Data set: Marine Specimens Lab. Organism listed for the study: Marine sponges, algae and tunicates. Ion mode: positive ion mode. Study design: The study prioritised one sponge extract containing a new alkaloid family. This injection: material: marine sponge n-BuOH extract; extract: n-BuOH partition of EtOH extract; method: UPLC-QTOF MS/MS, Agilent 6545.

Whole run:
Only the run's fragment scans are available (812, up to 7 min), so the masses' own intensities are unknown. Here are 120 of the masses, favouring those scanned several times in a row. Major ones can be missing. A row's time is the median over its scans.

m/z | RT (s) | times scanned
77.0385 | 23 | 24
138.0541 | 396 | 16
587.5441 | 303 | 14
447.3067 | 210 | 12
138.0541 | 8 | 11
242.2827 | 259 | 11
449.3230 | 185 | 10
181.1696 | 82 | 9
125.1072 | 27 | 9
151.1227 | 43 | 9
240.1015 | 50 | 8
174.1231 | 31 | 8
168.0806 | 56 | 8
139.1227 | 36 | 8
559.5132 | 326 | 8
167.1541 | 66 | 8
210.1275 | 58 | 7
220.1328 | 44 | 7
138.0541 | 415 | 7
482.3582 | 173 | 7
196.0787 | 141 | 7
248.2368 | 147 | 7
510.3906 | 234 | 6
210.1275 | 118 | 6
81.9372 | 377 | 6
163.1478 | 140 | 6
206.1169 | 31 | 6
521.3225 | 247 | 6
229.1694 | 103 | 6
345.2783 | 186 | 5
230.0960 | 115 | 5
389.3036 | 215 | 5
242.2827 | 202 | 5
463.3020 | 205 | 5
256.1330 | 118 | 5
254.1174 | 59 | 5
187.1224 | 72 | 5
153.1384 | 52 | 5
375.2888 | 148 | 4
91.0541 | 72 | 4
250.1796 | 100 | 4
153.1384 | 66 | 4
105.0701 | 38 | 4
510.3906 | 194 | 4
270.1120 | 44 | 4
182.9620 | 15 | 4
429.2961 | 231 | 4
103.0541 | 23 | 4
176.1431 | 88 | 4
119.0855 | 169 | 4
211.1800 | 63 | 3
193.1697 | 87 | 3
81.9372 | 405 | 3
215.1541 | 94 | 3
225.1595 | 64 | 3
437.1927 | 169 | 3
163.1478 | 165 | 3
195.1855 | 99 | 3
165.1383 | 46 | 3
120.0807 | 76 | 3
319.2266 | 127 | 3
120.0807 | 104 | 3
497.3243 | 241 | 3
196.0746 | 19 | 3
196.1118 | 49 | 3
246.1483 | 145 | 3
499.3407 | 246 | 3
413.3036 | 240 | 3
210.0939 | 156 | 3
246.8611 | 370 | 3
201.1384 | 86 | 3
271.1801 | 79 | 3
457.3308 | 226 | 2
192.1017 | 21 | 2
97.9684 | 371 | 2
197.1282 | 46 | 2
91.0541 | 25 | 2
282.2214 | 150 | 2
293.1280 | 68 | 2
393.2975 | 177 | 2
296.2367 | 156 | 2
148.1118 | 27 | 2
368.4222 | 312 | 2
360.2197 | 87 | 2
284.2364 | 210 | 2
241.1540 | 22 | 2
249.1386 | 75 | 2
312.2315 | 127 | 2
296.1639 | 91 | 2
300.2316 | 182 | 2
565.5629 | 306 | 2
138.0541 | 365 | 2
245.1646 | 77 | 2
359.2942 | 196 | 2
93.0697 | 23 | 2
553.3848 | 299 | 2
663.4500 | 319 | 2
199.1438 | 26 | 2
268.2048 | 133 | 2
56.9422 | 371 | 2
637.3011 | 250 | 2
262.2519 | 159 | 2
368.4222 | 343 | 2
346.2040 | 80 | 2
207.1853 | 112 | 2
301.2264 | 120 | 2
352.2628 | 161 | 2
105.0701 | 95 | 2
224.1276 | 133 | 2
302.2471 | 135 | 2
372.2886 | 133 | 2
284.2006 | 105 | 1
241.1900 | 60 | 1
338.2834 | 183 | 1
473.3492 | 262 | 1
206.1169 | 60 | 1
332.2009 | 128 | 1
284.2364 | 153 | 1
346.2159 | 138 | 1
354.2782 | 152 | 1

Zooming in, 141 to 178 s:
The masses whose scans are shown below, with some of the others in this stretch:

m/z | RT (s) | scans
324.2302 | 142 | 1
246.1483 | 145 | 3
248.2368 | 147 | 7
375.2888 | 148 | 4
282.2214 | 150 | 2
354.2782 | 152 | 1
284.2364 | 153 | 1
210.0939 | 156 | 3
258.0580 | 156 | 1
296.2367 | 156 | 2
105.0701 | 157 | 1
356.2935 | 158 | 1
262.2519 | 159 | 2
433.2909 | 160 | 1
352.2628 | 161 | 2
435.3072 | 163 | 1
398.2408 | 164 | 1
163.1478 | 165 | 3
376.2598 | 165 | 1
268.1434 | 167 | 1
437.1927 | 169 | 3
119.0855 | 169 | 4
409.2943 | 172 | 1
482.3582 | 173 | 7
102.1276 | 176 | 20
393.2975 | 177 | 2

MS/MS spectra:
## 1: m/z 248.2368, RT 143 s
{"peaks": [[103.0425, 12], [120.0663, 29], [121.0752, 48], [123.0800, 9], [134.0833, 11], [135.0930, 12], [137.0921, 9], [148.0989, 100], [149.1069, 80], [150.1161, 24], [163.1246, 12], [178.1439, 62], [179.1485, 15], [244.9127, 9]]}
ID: Ion formula C17H30N+; adduct and structure open. A better scan would help confirm this. Much of the strong signal is not assigned to this ion.

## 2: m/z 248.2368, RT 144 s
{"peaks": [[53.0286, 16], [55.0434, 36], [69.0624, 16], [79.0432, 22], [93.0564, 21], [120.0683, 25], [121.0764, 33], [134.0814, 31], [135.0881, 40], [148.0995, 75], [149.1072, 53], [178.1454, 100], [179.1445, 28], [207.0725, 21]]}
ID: Tentative composition C17H30N+. A better scan would help confirm this. Much of the strong signal is not assigned to this ion.

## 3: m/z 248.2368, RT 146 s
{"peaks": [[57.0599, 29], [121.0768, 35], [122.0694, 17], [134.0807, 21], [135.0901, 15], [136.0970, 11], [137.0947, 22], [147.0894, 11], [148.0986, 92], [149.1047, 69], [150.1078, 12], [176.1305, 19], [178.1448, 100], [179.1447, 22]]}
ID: Ion formula C17H30N+; adduct and structure open. A better scan would help confirm this. Much of the strong signal is not assigned to this ion.

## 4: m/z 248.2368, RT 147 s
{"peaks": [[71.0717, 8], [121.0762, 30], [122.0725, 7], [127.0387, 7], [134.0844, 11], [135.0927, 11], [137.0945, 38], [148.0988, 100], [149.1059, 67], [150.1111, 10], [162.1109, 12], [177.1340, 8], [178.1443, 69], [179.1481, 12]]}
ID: Ion formula C17H30N+; adduct and structure open. A better scan would help confirm this. Much of the strong signal is not assigned to this ion.

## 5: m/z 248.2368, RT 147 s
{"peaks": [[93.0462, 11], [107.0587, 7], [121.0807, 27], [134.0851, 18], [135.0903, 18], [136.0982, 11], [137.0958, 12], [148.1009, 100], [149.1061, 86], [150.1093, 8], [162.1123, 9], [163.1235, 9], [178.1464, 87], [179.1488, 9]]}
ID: Ion formula C17H30N+; adduct and structure open. A better scan would help confirm this. Much of the strong signal is not assigned to this ion.

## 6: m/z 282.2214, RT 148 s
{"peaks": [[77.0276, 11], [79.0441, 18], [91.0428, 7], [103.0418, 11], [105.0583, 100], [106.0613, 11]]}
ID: Ion formula C20H28N+; adduct and structure open. A better scan would help confirm this.

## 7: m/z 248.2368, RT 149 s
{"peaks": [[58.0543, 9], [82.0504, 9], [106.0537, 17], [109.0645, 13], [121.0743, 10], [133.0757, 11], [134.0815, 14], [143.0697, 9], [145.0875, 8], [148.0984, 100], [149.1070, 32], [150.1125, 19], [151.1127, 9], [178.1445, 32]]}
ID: Ion formula C17H30N+; adduct and structure open. A better scan would help confirm this. Much of the strong signal is not assigned to this ion.

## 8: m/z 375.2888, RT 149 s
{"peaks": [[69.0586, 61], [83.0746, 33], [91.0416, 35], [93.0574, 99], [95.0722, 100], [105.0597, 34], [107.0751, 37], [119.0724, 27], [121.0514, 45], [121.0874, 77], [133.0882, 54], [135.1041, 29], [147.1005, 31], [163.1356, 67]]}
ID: Not annotated.

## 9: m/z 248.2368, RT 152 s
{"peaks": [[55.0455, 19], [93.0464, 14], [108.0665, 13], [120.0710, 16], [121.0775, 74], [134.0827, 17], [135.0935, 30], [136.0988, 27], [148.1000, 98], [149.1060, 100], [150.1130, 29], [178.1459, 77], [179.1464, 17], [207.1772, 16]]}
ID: Ion formula C17H30N+; adduct and structure open. A better scan would help confirm this. Much of the strong signal is not assigned to this ion.

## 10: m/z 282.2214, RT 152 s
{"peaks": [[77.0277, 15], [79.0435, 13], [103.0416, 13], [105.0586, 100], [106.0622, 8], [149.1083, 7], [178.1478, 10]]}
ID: Ion formula C20H28N+; adduct and structure open. A better scan would help confirm this.

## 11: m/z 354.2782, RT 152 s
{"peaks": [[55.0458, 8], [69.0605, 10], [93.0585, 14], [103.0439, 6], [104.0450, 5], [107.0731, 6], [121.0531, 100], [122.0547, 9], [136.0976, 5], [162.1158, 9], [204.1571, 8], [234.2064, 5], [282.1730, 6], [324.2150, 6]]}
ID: Formula candidates: C24H36NO+ 0.30.

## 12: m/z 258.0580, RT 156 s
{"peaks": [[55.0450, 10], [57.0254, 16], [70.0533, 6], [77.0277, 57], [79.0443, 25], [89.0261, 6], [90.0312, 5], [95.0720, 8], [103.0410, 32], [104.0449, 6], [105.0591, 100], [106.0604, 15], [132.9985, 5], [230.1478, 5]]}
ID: Formula candidates: C8H11F3NO5+ 0.15.

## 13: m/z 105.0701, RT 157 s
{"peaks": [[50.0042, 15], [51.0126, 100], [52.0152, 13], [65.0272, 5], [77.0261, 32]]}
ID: Tentative composition C8H9+. Much of the strong signal is not assigned to this ion.

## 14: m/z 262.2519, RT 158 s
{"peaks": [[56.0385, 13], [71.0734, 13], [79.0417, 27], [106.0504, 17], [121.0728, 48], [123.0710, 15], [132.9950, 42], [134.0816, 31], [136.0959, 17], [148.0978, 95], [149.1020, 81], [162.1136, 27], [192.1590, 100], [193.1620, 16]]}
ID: No confident match or formula.

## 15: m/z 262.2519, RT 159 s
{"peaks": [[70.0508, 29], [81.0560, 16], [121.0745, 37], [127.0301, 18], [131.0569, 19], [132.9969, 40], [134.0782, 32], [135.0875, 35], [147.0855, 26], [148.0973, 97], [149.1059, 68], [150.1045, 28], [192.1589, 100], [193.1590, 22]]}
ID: Unassigned.

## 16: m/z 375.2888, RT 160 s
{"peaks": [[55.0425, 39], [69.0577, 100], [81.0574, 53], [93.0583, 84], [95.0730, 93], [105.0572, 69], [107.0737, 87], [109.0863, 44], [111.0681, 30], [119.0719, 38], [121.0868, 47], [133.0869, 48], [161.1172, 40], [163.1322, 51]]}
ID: Fragments with one fitting formula: 163.1322 C8H19O3+.

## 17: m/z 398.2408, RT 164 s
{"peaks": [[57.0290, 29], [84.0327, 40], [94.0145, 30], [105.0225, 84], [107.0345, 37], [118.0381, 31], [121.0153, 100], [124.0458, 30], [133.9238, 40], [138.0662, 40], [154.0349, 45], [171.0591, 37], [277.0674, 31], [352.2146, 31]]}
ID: Ion formula C21H33N3NaO3+; adduct and structure open. Another ion of the same compound would help confirm this.

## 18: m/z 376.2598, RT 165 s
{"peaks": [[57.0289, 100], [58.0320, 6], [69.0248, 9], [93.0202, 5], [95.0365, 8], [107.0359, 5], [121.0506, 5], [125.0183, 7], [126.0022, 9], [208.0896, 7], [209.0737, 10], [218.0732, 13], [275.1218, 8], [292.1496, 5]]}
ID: Ion formula C21H34N3O3+; adduct and structure open. A better scan would help confirm this. Much of the strong signal is not assigned to this ion.

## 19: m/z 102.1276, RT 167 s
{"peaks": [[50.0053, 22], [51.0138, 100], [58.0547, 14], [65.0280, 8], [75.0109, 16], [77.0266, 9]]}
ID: Tentative composition C6H16N+. Much of the strong signal is not assigned to this ion.

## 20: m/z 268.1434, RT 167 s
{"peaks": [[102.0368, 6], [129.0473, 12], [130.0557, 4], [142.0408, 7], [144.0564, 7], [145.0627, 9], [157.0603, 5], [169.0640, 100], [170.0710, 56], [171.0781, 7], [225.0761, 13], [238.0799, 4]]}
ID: Formula candidates: C16H18N3O+ 0.84. Top candidate: [M+H]+ of C16H17N3O. Assuming C16H18N3O+: fragments: 170.0710 C10H8N3+, 169.0640 C12H9O+, 144.0564 C8H6N3+.

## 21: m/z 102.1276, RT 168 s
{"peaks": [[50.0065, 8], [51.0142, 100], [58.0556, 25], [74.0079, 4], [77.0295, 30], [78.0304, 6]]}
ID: Tentative composition C6H16N+. Much of the strong signal is not assigned to this ion.

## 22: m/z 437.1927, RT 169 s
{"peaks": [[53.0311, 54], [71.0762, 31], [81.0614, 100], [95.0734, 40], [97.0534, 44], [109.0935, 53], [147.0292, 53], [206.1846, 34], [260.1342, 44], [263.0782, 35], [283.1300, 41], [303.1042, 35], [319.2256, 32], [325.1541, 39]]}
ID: Tentative composition C24H30NaO6+. A better scan would help confirm this. Much of the strong signal is not assigned to this ion.

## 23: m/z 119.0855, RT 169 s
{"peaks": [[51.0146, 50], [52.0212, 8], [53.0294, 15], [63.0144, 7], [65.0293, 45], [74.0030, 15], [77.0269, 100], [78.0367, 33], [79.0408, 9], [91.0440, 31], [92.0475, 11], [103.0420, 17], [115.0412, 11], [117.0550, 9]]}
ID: Ion formula C9H11+; adduct and structure open. A better scan would help confirm this. Much of the strong signal is not assigned to this ion.

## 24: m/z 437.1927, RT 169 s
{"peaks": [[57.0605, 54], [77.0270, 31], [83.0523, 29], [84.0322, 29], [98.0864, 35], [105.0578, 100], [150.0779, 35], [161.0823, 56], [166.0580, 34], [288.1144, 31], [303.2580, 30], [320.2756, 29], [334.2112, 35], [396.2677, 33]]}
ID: Tentative composition C24H30NaO6+. A better scan would help confirm this. Much of the strong signal is not assigned to this ion.

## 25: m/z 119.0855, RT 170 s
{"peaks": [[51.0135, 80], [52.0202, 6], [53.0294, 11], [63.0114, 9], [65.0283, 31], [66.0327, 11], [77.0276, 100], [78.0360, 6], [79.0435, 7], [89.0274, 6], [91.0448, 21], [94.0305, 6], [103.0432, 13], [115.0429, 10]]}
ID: Ion formula C9H11+; adduct and structure open. A better scan would help confirm this. Much of the strong signal is not assigned to this ion.

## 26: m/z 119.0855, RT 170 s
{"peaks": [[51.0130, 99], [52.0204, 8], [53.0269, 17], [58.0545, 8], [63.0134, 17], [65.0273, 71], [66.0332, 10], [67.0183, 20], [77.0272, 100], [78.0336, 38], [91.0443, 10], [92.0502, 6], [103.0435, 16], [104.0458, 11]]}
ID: Ion formula C9H11+; adduct and structure open. A better scan would help confirm this. Much of the strong signal is not assigned to this ion.

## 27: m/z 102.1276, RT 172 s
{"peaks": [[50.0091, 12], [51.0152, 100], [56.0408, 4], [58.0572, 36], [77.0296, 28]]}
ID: Tentative composition C6H16N+. Much of the strong signal is not assigned to this ion.

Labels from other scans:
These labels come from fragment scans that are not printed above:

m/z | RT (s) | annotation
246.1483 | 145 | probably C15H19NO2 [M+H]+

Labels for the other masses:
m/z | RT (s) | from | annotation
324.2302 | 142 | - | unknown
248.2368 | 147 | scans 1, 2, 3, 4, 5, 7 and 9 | probably C17H30N+ (the spectrum may be mixed)
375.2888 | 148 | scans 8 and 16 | unknown
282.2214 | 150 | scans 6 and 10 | probably C20H28N+
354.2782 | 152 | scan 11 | unknown
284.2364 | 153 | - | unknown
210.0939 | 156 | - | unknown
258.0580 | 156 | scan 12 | unknown
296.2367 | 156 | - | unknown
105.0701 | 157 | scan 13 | tentatively C8H9+ (the spectrum may be mixed)
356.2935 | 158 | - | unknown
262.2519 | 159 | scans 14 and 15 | unknown
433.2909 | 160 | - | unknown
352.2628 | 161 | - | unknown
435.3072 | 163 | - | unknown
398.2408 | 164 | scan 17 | probably C21H33N3NaO3+
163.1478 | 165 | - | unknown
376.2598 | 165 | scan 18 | probably C21H34N3O3+ (the spectrum may be mixed)
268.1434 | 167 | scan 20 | unknown
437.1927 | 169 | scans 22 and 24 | tentatively C24H30NaO6+ (the spectrum may be mixed)
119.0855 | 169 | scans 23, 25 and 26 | probably C9H11+ (the spectrum may be mixed)
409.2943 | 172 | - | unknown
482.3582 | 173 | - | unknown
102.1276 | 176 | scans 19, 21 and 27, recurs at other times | tentatively C6H16N+ (the spectrum may be mixed) (perhaps background, or a peak's tail)
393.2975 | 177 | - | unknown